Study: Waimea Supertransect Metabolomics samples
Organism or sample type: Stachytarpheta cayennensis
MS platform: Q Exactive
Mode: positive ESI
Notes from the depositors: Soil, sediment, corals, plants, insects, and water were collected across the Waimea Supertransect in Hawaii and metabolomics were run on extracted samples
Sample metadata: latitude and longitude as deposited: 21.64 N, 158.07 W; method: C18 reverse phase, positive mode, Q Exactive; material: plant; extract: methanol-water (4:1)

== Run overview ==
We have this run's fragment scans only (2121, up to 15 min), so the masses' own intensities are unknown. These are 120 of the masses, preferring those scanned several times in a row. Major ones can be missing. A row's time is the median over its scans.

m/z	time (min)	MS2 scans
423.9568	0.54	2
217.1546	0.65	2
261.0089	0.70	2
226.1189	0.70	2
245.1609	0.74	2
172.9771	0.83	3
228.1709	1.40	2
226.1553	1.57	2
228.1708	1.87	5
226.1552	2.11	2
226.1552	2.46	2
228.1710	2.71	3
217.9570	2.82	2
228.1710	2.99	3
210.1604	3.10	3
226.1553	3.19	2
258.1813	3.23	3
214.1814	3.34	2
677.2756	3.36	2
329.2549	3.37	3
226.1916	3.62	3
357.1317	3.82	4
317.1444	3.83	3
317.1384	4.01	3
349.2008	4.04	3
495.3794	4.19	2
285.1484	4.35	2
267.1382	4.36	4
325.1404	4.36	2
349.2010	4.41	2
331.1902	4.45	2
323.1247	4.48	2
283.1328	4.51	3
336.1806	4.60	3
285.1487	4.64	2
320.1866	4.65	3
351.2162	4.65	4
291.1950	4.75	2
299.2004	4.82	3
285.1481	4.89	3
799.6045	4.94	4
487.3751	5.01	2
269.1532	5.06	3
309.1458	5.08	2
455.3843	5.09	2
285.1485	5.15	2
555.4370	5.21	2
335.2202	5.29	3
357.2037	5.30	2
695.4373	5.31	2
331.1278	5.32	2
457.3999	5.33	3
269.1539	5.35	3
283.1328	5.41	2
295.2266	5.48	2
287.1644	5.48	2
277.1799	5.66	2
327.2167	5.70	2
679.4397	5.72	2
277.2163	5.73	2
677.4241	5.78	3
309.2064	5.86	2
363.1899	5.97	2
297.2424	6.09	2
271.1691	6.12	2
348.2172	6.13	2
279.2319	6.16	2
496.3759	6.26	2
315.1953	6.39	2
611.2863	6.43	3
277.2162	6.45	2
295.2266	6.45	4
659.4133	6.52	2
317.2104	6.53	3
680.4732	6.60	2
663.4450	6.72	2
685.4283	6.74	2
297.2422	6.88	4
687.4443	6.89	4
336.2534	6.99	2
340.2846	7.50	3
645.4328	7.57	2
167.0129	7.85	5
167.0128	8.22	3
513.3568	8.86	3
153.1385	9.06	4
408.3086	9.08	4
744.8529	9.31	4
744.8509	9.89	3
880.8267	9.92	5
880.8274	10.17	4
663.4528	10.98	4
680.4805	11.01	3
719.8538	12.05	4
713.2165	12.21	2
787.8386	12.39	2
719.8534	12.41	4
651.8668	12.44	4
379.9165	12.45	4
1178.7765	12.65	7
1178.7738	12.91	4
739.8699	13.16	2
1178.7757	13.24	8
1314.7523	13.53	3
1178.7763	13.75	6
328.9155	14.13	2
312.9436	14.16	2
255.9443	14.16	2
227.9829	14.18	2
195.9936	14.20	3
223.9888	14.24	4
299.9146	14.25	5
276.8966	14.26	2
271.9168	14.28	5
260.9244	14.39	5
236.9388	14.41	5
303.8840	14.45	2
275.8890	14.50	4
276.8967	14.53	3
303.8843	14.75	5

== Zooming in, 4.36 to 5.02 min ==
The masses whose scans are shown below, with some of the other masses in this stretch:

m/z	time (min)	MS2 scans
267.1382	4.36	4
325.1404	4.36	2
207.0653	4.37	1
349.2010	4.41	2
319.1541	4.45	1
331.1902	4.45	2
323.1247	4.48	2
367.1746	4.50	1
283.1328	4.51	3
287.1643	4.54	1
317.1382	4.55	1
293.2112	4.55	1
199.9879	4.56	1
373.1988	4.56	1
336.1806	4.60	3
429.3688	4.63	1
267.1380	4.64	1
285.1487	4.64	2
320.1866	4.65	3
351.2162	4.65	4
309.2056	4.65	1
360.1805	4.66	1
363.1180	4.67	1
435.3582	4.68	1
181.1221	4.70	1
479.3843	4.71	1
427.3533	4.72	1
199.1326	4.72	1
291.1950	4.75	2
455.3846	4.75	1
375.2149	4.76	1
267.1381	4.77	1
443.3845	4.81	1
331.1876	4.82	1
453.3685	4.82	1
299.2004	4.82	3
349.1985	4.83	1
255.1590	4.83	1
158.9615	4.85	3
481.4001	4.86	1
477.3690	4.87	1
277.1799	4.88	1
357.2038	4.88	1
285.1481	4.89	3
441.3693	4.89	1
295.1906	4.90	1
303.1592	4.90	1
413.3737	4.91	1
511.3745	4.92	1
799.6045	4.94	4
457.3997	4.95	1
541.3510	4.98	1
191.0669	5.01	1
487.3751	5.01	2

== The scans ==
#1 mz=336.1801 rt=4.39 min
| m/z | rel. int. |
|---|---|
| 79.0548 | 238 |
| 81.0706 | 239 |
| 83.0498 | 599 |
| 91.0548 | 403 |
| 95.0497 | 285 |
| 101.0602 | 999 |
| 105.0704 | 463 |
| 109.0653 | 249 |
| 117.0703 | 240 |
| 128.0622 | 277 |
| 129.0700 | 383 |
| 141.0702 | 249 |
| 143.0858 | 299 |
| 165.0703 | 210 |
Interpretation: Ion C18H26NO5+, likely [M+NH4]+ of C18H22O5; structure open.
Annotated peaks: 165.0703: C13H9+; 143.0858: C11H11+; 141.0702: C11H9+; 129.0700: C10H9+; 128.0622: C10H8+•; 117.0703: C9H9+; 109.0653: C7H9O+; 105.0704: C8H9+; 101.0602: C5H9O2+; 95.0497: C6H7O+; 91.0548: C7H7+; 83.0498: C5H7O+; 81.0706: C6H9+; 79.0548: C6H7+

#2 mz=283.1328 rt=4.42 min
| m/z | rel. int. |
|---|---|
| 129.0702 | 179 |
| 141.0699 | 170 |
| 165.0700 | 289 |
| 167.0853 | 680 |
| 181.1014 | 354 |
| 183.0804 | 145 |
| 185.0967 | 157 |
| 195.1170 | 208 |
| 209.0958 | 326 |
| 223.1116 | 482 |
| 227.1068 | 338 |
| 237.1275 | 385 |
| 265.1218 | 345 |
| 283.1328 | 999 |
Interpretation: Composition C18H19O3+; not identified further.
Annotated peaks: 283.1328: C18H19O3+ precursor; 265.1218: C18H17O2+; 237.1275: C17H17O+; 227.1068: C15H15O2+; 223.1116: C16H15O+; 209.0958: C15H13O+; 195.1170: C15H15+; 185.0967: C13H13O+; 183.0804: C13H11O+; 181.1014: C14H13+; 167.0853: C13H11+; 165.0700: C13H9+; 141.0699: C11H9+; 129.0702: C10H9+

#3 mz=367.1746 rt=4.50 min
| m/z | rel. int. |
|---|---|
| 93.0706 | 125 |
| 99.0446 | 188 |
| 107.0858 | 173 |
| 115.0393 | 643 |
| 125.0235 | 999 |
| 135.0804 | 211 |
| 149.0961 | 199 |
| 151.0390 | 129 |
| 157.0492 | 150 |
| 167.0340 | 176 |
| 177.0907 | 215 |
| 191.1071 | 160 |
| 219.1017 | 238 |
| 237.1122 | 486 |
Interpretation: Best ion formula, uncertain: C19H27O7+.
Annotated peaks: 237.1122: C13H17O4+; 219.1017: C13H15O3+; 191.1071: C12H15O2+; 177.0907: C11H13O2+; 167.0340: C8H7O4+; 157.0492: C7H9O4+; 151.0390: C8H7O3+; 149.0961: C10H13O+; 135.0804: C9H11O+; 125.0235: C6H5O3+; 115.0393: C5H7O3+; 107.0858: C8H11+; 99.0446: C5H7O2+; 93.0706: C7H9+

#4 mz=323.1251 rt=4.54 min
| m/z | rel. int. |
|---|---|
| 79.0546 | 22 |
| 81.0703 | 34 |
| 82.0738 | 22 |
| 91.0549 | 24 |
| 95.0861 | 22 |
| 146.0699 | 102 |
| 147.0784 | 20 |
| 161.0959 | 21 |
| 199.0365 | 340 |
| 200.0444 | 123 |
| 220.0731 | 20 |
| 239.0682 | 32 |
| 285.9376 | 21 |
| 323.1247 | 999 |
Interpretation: Ion C18H20NaO4+, likely [M+Na]+ of C18H20O4; structure open.
Annotated peaks: 323.1247: C18H20NaO4+ precursor; 239.0682: C13H12NaO3+; 200.0444: C10H9NaO3+•; 199.0365: C10H8NaO3+; 161.0959: C11H13O+; 147.0784: C8H12NaO+; 95.0861: C7H11+; 91.0549: C7H7+; 81.0703: C6H9+; 79.0546: C6H7+

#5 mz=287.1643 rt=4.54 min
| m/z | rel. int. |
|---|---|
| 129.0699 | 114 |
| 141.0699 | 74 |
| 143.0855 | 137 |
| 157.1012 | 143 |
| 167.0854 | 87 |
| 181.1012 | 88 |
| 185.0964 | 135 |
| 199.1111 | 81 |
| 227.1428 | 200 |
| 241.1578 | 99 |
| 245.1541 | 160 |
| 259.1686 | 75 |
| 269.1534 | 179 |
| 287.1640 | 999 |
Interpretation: Composition C18H23O3+; not identified further.
Annotated peaks: 287.1640: C18H23O3+ precursor; 269.1534: C18H21O2+; 245.1541: C16H21O2+; 227.1428: C16H19O+; 185.0964: C13H13O+; 181.1012: C14H13+; 167.0854: C13H11+; 157.1012: C12H13+; 143.0855: C11H11+; 141.0699: C11H9+; 129.0699: C10H9+

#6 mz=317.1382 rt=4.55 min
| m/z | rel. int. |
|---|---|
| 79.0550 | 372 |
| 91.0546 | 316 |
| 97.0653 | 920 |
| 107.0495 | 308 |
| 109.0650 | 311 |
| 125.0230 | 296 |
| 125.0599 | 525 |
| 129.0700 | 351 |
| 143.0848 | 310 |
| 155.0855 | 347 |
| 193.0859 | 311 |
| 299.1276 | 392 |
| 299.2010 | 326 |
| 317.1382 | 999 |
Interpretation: Composition C18H21O5+; not identified further.
Annotated peaks: 317.1382: C18H21O5+ precursor; 299.1276: C18H19O4+; 193.0859: C11H13O3+; 155.0855: C12H11+; 129.0700: C10H9+; 125.0599: C7H9O2+; 125.0230: C6H5O3+; 109.0650: C7H9O+; 107.0495: C7H7O+; 97.0653: C6H9O+; 91.0546: C7H7+; 79.0550: C6H7+

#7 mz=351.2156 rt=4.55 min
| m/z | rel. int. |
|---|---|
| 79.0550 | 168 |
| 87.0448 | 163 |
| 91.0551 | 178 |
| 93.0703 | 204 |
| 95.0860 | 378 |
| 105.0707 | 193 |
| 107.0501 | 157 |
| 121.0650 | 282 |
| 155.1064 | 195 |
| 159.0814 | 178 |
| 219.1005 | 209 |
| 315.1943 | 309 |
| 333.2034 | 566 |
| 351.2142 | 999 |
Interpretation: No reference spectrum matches. Ranked ion formulas (unconfirmed): C18H32NaO5+, score 0.10. Neutral losses: 2 H2O to 315.1943. Small ions: 121.0650 C8H9O+, 107.0501 C7H7O+, 105.0707 C8H9+, 95.0860 C7H11+, 93.0703 C7H9+, 91.0551 C7H7+, 87.0448 C4H7O2+, 79.0550 C6H7+. Often a marker: 91.0551 (benzyl or tropylium); isomers are possible.

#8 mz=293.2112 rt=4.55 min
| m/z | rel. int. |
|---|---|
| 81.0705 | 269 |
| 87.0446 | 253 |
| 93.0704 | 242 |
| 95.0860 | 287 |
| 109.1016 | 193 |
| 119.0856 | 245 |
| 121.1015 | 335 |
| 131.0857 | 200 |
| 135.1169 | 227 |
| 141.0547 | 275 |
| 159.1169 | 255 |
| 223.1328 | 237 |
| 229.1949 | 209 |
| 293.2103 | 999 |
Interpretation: Tentatively the lipid FA 18:4;O (C18H28O3, [M+H]+).
Annotated peaks: 293.2103: C18H29O3+ precursor; 229.1949: C17H25+; 223.1328: C13H19O3+; 159.1169: C12H15+; 141.0547: C7H9O3+; 135.1169: C10H15+; 131.0857: C10H11+; 121.1015: C9H13+; 119.0856: C9H11+; 109.1016: C8H13+; 95.0860: C7H11+; 93.0704: C7H9+; 87.0446: C4H7O2+; 81.0705: C6H9+

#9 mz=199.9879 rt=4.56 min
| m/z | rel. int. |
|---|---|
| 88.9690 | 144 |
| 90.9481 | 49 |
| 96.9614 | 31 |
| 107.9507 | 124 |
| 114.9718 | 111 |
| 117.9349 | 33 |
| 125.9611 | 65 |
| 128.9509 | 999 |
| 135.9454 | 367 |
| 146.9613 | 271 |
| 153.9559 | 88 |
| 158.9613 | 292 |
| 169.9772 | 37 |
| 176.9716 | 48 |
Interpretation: Likely inorganic or metal-containing ion.

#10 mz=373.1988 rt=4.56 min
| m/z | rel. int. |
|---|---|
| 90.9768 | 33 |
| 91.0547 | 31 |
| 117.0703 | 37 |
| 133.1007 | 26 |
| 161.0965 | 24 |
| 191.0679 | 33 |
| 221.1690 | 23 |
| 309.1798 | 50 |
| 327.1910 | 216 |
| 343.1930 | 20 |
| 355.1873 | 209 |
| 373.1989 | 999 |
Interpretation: Composition C20H30NaO5+; not identified further.
Annotated peaks: 373.1989: C20H30NaO5+ precursor; 355.1873: C20H28NaO4+; 191.0679: C9H12NaO3+; 161.0965: C11H13O+; 133.1007: C10H13+; 117.0703: C9H9+; 91.0547: C7H7+

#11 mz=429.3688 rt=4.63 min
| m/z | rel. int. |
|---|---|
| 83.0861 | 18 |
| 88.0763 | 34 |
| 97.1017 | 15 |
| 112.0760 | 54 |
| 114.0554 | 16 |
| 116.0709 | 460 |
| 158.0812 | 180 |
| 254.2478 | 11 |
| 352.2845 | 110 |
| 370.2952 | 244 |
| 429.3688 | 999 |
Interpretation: Best ion formula, uncertain: C24H49N2O4+. Class: Carboxylic acids and derivatives.
Annotated peaks: 429.3688: C24H49N2O4+ precursor; 370.2952: C21H40NO4+; 352.2845: C21H38NO3+; 158.0812: C7H12NO3+; 116.0709: C5H10NO2+; 112.0760: C6H10NO+; 88.0763: C4H10NO+; 83.0861: C6H11+

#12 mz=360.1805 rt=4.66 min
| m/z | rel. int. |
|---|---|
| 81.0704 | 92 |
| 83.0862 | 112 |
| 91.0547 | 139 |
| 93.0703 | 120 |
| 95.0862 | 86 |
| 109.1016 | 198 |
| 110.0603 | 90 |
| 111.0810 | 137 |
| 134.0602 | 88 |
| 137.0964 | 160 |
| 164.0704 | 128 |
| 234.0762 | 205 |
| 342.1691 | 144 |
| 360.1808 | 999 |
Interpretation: Composition C20H26NO5+; not identified further.
Annotated peaks: 360.1808: C20H26NO5+ precursor; 234.0762: C12H12NO4+; 164.0704: C9H10NO2+; 137.0964: C9H13O+; 134.0602: C8H8NO+; 111.0810: C7H11O+; 110.0603: C6H8NO+; 109.1016: C8H13+; 95.0862: C7H11+; 93.0703: C7H9+; 91.0547: C7H7+; 83.0862: C6H11+; 81.0704: C6H9+

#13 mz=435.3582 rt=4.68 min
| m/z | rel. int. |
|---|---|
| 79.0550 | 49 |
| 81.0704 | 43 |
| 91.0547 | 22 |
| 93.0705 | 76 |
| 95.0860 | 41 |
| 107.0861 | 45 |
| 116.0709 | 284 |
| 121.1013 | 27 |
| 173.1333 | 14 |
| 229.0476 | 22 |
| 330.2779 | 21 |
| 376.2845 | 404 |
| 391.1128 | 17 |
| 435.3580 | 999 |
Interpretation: Composition C26H47N2O3+; not identified further.
Annotated peaks: 435.3580: C26H47N2O3+ precursor; 376.2845: C23H38NO3+; 121.1013: C9H13+; 116.0709: C5H10NO2+; 107.0861: C8H11+; 95.0860: C7H11+; 93.0705: C7H9+; 91.0547: C7H7+; 81.0704: C6H9+; 79.0550: C6H7+

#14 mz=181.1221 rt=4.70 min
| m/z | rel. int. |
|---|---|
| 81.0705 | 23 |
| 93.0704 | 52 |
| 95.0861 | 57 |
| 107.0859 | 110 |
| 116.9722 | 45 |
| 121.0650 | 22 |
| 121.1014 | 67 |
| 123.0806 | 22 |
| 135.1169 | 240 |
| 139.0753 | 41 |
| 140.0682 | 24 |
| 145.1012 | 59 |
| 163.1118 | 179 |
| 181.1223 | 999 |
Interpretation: Dihydroactinidiolide, C11H16O2, [M+H]+, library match (level 2). SMILES O=C1C=C2C(C)(C)CCCC2(C)O1.
Annotated peaks: 181.1223: C11H17O2+ precursor; 163.1118: C11H15O+; 145.1012: C11H13+; 139.0753: C8H11O2+; 135.1169: C10H15+; 123.0806: C8H11O+; 121.1014: C9H13+; 121.0650: C8H9O+; 107.0859: C8H11+; 95.0861: C7H11+; 93.0704: C7H9+; 81.0705: C6H9+

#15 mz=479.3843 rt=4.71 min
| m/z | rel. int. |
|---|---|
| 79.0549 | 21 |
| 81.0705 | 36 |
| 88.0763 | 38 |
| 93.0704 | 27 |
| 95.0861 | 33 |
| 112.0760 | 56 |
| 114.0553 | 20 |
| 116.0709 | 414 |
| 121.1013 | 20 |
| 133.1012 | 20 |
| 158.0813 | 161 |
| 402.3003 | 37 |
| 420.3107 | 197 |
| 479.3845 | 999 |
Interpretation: Best ion formula, uncertain: C28H51N2O4+.
Annotated peaks: 479.3845: C28H51N2O4+ precursor; 420.3107: C25H42NO4+; 402.3003: C25H40NO3+; 158.0813: C7H12NO3+; 133.1012: C10H13+; 121.1013: C9H13+; 116.0709: C5H10NO2+; 114.0553: C5H8NO2+; 112.0760: C6H10NO+; 95.0861: C7H11+; 93.0704: C7H9+; 88.0763: C4H10NO+; 81.0705: C6H9+; 79.0549: C6H7+

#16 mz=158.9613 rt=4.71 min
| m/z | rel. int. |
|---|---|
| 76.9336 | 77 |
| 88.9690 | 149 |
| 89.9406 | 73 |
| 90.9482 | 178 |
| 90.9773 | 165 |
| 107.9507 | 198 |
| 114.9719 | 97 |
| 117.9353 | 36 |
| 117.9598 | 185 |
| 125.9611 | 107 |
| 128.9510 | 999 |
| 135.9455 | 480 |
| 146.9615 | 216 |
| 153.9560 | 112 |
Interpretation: Likely salt cluster ion.

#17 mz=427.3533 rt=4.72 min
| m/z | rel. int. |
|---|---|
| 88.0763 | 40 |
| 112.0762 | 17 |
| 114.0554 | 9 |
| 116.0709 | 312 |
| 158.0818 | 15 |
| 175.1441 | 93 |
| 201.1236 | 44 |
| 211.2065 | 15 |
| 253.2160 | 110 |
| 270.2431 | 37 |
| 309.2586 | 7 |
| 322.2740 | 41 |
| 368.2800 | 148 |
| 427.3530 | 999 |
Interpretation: Composition C24H47N2O4+; not identified further. Class: Carboxylic acids and derivatives.
Annotated peaks: 427.3530: C24H47N2O4+ precursor; 368.2800: C21H38NO4+; 322.2740: C20H36NO2+; 270.2431: C16H32NO2+; 253.2160: C16H29O2+; 211.2065: C14H27O+; 201.1236: C9H17N2O3+; 175.1441: C8H19N2O2+; 158.0818: C7H12NO3+; 116.0709: C5H10NO2+; 112.0762: C6H10NO+; 88.0763: C4H10NO+

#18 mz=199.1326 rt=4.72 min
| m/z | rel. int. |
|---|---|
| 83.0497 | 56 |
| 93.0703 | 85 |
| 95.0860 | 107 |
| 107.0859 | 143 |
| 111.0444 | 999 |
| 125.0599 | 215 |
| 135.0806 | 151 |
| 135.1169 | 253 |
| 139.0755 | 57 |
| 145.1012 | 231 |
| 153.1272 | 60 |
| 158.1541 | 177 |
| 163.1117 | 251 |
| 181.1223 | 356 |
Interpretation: Composition C11H19O3+; not identified further.
Annotated peaks: 181.1223: C11H17O2+; 163.1117: C11H15O+; 153.1272: C10H17O+; 145.1012: C11H13+; 139.0755: C8H11O2+; 135.1169: C10H15+; 135.0806: C9H11O+; 125.0599: C7H9O2+; 111.0444: C6H7O2+; 107.0859: C8H11+; 95.0860: C7H11+; 93.0703: C7H9+; 83.0497: C5H7O+

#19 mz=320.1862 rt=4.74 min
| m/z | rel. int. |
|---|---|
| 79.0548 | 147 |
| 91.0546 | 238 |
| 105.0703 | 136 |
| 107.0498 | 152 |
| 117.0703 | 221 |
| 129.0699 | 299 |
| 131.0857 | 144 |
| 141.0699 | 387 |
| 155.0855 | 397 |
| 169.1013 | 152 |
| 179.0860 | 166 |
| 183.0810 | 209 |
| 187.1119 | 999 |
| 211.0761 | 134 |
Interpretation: Best ion formula, uncertain: C18H26NO4+.
Annotated peaks: 187.1119: C13H15O+; 169.1013: C13H13+; 155.0855: C12H11+; 141.0699: C11H9+; 131.0857: C10H11+; 129.0699: C10H9+; 117.0703: C9H9+; 107.0498: C7H7O+; 105.0703: C8H9+; 91.0546: C7H7+; 79.0548: C6H7+

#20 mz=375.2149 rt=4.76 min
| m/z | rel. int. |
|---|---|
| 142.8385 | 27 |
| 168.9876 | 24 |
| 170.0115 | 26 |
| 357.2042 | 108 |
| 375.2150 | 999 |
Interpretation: Ion C20H32NaO5+, likely [M+Na]+ of C20H32O5; structure open.
Annotated peaks: 375.2150: C20H32NaO5+ precursor; 357.2042: C20H30NaO4+
Candidates for C20H32O5 [M+Na]+, with the chance of each: Prostaglandin E2, CCCCCC(O)C=CC1C(O)CC(=O)C1CC=CCCCC(=O)O 0.41; PGI2, CCCCCC(O)C=CC1C(O)CC2OC(=CCCCC(=O)O)CC21 0.15; PGD2 (LMFA03010004), CCCCCC(O)C=CC1C(=O)CC(O)C1CC=CCCCC(=O)O 0.07; Prostaglandin H2, CCCCCC(O)C=CC1C2CC(OO2)C1CC=CCCCC(=O)O 0.04; not listed 0.33

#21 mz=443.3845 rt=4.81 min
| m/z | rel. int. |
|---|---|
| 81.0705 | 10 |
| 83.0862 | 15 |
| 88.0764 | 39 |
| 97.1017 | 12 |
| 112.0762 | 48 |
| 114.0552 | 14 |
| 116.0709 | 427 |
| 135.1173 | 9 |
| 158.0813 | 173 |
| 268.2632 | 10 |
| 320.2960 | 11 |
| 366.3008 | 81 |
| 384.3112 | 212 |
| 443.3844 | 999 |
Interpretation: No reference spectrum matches. Ranked ion formulas (unconfirmed): C25H51N2O4+, score 0.73. The first would be C25H50N2O4 as [M+H]+. Under C25H51N2O4+: fragments: 384.3112 C22H42NO4+, 366.3008 C22H40NO3+, 158.0813 C7H12NO3+, 116.0709 C5H10NO2+, 112.0762 C6H10NO+, 88.0764 C4H10NO+. Neutral losses: C3H9N to 384.3112.

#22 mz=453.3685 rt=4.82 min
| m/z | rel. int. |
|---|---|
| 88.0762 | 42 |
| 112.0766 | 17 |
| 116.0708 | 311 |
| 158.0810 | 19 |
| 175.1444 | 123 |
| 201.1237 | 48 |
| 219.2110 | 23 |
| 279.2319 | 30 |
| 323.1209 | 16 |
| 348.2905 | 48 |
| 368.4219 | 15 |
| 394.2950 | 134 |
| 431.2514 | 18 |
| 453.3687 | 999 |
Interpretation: Best ion formula, uncertain: C26H49N2O4+.
Annotated peaks: 453.3687: C26H49N2O4+ precursor; 394.2950: C23H40NO4+; 348.2905: C22H38NO2+; 279.2319: C18H31O2+; 219.2110: C16H27+; 201.1237: C9H17N2O3+; 175.1444: C8H19N2O2+; 158.0810: C7H12NO3+; 116.0708: C5H10NO2+; 112.0766: C6H10NO+; 88.0762: C4H10NO+

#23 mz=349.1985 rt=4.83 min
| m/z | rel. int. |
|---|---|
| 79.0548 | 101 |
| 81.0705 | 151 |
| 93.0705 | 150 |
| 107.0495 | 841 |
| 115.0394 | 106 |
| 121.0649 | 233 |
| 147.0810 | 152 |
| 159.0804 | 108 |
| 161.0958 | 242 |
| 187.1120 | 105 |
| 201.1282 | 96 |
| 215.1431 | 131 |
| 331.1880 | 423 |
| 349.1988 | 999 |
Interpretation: Ion C18H30NaO5+, likely [M+Na]+ of C18H30O5; structure open. Another ion of the same compound would help confirm this.
Annotated peaks: 349.1988: C18H30NaO5+ precursor; 331.1880: C18H28NaO4+; 215.1431: C15H19O+; 187.1120: C13H15O+; 161.0958: C11H13O+; 159.0804: C11H11O+; 147.0810: C10H11O+; 121.0649: C8H9O+; 115.0394: C5H7O3+; 107.0495: C7H7O+; 93.0705: C7H9+; 81.0705: C6H9+; 79.0548: C6H7+

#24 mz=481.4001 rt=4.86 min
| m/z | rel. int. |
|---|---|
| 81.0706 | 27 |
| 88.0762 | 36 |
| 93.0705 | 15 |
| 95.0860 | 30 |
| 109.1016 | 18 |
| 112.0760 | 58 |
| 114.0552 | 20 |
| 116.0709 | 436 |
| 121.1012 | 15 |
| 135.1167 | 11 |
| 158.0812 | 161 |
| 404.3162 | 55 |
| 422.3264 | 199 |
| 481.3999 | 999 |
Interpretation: Best ion formula, uncertain: C28H53N2O4+.
Annotated peaks: 481.3999: C28H53N2O4+ precursor; 422.3264: C25H44NO4+; 404.3162: C25H42NO3+; 158.0812: C7H12NO3+; 116.0709: C5H10NO2+; 114.0552: C5H8NO2+; 112.0760: C6H10NO+; 109.1016: C8H13+; 95.0860: C7H11+; 88.0762: C4H10NO+; 81.0706: C6H9+

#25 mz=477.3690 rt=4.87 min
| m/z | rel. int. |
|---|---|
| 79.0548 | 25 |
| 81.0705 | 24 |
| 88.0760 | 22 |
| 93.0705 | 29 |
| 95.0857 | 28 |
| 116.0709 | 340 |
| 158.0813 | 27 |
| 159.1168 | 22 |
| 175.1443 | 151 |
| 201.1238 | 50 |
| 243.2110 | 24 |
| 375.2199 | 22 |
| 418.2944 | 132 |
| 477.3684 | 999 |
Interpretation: Best ion formula, uncertain: C28H49N2O4+.
Annotated peaks: 477.3684: C28H49N2O4+ precursor; 418.2944: C25H40NO4+; 243.2110: C18H27+; 201.1238: C9H17N2O3+; 175.1443: C8H19N2O2+; 159.1168: C12H15+; 158.0813: C7H12NO3+; 116.0709: C5H10NO2+; 95.0857: C7H11+; 93.0705: C7H9+; 88.0760: C4H10NO+; 81.0705: C6H9+; 79.0548: C6H7+

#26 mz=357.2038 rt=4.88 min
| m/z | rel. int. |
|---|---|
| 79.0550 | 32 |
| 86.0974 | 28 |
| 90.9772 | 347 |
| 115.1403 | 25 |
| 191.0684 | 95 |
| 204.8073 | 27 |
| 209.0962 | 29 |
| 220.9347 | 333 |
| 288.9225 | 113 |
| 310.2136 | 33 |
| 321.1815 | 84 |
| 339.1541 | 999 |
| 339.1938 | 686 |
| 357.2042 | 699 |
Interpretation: Best ion formula, uncertain: C20H30NaO4+.

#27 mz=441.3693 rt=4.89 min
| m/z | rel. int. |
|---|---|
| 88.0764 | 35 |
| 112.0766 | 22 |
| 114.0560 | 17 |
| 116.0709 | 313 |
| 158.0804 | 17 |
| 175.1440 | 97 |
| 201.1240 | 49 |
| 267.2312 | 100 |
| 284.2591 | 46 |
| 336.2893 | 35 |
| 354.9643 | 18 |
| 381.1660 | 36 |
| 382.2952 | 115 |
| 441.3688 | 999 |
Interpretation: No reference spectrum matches. No confident formula. Small ions: 116.0709 C5H10NO2+, 114.0560 C5H8NO2+, 112.0766 C6H10NO+, 88.0764 C4H10NO+.

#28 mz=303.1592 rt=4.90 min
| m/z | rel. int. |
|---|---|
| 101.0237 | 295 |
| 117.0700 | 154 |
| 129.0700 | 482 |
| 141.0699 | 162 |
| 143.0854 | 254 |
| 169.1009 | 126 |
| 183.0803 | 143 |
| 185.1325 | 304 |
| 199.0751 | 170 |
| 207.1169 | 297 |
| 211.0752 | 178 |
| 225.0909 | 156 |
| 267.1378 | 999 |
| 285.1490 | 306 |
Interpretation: Composition C18H23O4+; not identified further.
Annotated peaks: 285.1490: C18H21O3+; 267.1378: C18H19O2+; 225.0909: C15H13O2+; 207.1169: C16H15+; 199.0751: C13H11O2+; 185.1325: C14H17+; 183.0803: C13H11O+; 169.1009: C13H13+; 143.0854: C11H11+; 141.0699: C11H9+; 129.0700: C10H9+; 117.0700: C9H9+; 101.0237: C4H5O3+

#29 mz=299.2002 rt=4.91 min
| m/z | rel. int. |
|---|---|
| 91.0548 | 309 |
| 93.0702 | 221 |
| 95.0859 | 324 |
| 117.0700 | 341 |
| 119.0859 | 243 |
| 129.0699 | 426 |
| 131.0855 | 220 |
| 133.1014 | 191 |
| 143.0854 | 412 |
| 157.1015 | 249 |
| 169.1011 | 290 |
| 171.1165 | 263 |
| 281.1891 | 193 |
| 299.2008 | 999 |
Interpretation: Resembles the [M+H-H2O]+ spectrum of FA 20:5;O (m/z 301.2162); the precursor differs by -H2. (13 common, 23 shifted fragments) That gives C20H27O2+. The scaffold is a hypothesis.
Annotated peaks: 299.2008: C20H27O2+ precursor; 171.1165: C13H15+; 169.1011: C13H13+; 157.1015: C12H13+; 143.0854: C11H11+; 133.1014: C10H13+; 131.0855: C10H11+; 129.0699: C10H9+; 119.0859: C9H11+; 117.0700: C9H9+; 95.0859: C7H11+; 93.0702: C7H9+; 91.0548: C7H7+

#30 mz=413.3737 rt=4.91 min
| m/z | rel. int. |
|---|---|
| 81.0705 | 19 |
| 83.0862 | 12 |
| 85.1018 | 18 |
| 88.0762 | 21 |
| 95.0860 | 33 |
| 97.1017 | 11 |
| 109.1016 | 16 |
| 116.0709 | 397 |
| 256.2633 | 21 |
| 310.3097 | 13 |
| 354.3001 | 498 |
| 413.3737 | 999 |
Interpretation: Composition C24H49N2O3+; not identified further. Class: Carboxylic acids and derivatives.
Annotated peaks: 413.3737: C24H49N2O3+ precursor; 354.3001: C21H40NO3+; 256.2633: C16H34NO+; 116.0709: C5H10NO2+; 95.0860: C7H11+; 88.0762: C4H10NO+
Candidates for C24H49N2O3 [M]+, with the chance of each: [1-carboxy-2-(hexadecanoylamino)butyl]-trimethylazanium, CCCCCCCCCCCCCCCC(=O)NC(CC)C(C(=O)O)[N+](C)(C)C 0.45; CCCCCCCCCCCCCCCC(=O)NCCCC(C(=O)O)[N+](C)(C)C (in silico) 0.03; not listed 0.52

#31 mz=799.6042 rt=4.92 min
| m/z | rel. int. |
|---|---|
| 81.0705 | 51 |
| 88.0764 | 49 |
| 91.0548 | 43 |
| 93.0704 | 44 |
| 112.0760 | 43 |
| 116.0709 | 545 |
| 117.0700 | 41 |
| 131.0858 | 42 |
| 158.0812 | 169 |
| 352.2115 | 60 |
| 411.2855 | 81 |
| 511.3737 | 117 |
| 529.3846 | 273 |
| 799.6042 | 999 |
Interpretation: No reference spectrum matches. No confident formula. Small ions: 131.0858 C10H11+, 117.0700 C9H9+, 116.0709 C5H10NO2+, 112.0760 C6H10NO+, 93.0704 C7H9+, 91.0548 C7H7+, 88.0764 C4H10NO+, 81.0705 C6H9+.

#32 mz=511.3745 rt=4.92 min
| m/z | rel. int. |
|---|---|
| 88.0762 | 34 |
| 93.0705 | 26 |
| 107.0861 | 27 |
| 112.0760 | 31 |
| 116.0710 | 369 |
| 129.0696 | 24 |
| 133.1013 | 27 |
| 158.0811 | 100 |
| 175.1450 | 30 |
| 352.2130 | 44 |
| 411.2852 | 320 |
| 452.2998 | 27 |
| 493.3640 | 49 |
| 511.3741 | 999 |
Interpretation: Best ion formula, uncertain: C28H51N2O6+.
Annotated peaks: 511.3741: C28H51N2O6+ precursor; 493.3640: C28H49N2O5+; 452.2998: C25H42NO6+; 411.2852: C22H39N2O5+; 352.2130: C19H30NO5+; 175.1450: C8H19N2O2+; 158.0811: C7H12NO3+; 133.1013: C10H13+; 129.0696: C10H9+; 116.0710: C5H10NO2+; 112.0760: C6H10NO+; 107.0861: C8H11+; 93.0705: C7H9+; 88.0762: C4H10NO+

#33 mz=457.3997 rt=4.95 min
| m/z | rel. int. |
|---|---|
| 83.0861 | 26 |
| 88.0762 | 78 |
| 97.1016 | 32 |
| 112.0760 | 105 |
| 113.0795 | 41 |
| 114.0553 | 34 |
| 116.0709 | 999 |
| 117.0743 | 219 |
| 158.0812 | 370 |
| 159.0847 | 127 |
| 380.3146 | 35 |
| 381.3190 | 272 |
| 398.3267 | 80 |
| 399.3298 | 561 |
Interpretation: Composition C26H53N2O4+; not identified further. This scan alone may not settle the call.
Annotated peaks: 398.3267: C23H44NO4+; 158.0812: C7H12NO3+; 116.0709: C5H10NO2+; 112.0760: C6H10NO+; 88.0762: C4H10NO+

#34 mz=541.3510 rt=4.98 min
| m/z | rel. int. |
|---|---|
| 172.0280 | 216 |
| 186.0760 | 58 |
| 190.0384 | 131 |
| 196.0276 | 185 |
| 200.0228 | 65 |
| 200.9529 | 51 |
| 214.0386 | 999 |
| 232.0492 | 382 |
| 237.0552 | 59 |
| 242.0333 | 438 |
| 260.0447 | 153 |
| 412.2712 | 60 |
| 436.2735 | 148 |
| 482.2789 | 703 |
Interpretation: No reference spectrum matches. Ranked ion formulas (unconfirmed): C25H53N2O8S+, score 0.62. The first would be C25H49NO8S as [M+NH4]+. Under C25H53N2O8S+: assigned ions: 482.2789 C22H44NO8S+, 436.2735 C21H42NO6S+, 412.2712 C22H38NO6+, 260.0447 C6H14NO8S+, 242.0333 C6H12NO7S+, 232.0492 C5H14NO7S+, 214.0386 C5H12NO6S+, 200.0228 C4H10NO6S+, 196.0276 C5H10NO5S+, 186.0760 C8H12NO4+, 172.0280 C3H10NO5S+. Neutral losses: C3H9N to 482.2789.

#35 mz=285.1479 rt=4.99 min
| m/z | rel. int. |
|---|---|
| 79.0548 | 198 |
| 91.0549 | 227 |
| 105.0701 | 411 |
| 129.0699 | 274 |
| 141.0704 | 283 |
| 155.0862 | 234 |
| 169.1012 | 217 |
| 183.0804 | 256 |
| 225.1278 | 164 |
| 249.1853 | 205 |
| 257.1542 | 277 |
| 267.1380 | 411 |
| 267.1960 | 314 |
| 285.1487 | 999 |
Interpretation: Composition C18H21O3+; not identified further.
Annotated peaks: 285.1487: C18H21O3+ precursor; 267.1380: C18H19O2+; 257.1542: C17H21O2+; 225.1278: C16H17O+; 183.0804: C13H11O+; 169.1012: C13H13+; 155.0862: C12H11+; 141.0704: C11H9+; 129.0699: C10H9+; 105.0701: C8H9+; 91.0549: C7H7+; 79.0548: C6H7+

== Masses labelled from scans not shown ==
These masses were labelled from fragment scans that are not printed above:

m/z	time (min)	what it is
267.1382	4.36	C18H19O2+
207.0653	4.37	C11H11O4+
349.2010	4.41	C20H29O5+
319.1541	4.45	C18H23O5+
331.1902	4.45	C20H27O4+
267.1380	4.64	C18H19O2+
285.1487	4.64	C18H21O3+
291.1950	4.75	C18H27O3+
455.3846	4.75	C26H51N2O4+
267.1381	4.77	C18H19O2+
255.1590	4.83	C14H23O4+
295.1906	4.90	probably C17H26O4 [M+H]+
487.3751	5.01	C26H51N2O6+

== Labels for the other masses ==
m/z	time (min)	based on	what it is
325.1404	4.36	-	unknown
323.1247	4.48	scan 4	probably C18H20O4 [M+Na]+
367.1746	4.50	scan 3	tentatively C19H27O7+
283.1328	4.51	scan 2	C18H19O3+
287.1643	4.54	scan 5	C18H23O3+
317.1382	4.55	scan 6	C18H21O5+
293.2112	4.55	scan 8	tentatively FA 18:4;O, C18H28O3 [M+H]+
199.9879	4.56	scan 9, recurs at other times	probably an inorganic or metal-containing ion (perhaps background, or a peak's tail)
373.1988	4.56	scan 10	C20H30NaO5+
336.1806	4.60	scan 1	probably C18H22O5 [M+NH4]+
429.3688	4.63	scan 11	tentatively C24H49N2O4+
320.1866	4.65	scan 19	tentatively C18H26NO4+
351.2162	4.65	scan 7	unknown
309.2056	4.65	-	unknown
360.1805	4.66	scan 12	C20H26NO5+
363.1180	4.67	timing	probably [M+2Na-H]+ of the molecule that gives 336.1806 (C18H22O5)
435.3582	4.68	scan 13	C26H47N2O3+
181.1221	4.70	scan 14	putatively Dihydroactinidiolide, C11H16O2 [M+H]+
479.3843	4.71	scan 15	tentatively C28H51N2O4+
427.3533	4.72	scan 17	C24H47N2O4+
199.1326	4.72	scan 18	C11H19O3+
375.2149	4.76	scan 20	probably C20H32O5 [M+Na]+
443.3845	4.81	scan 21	unknown
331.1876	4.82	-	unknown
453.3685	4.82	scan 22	tentatively C26H49N2O4+
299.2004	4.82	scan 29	C20H27O2+
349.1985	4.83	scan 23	probably C18H30O5 [M+Na]+
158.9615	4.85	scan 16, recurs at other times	probably a salt cluster ion (perhaps background, or a peak's tail)
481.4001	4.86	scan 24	tentatively C28H53N2O4+
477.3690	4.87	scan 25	tentatively C28H49N2O4+
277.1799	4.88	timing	probably [M+H-H2O]+ of the molecule that gives 295.1906 (C17H26O4)
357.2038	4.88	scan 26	tentatively C20H30NaO4+
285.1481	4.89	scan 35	C18H21O3+
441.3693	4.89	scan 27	unknown
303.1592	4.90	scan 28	C18H23O4+
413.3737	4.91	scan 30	C24H49N2O3+
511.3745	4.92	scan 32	tentatively C28H51N2O6+
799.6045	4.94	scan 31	unknown
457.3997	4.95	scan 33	probably C26H53N2O4+
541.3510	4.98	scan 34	unknown
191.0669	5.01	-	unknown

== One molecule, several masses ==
- At 4.60 min, 2 masses probably come from one molecule, C18H22O5: 336.1806 [M+NH4]+ and 363.1180 [M+2Na-H]+.
- At 4.90 min, 2 masses probably come from one molecule, C17H26O4: 295.1906 [M+H]+ and 277.1799 [M+H-H2O]+.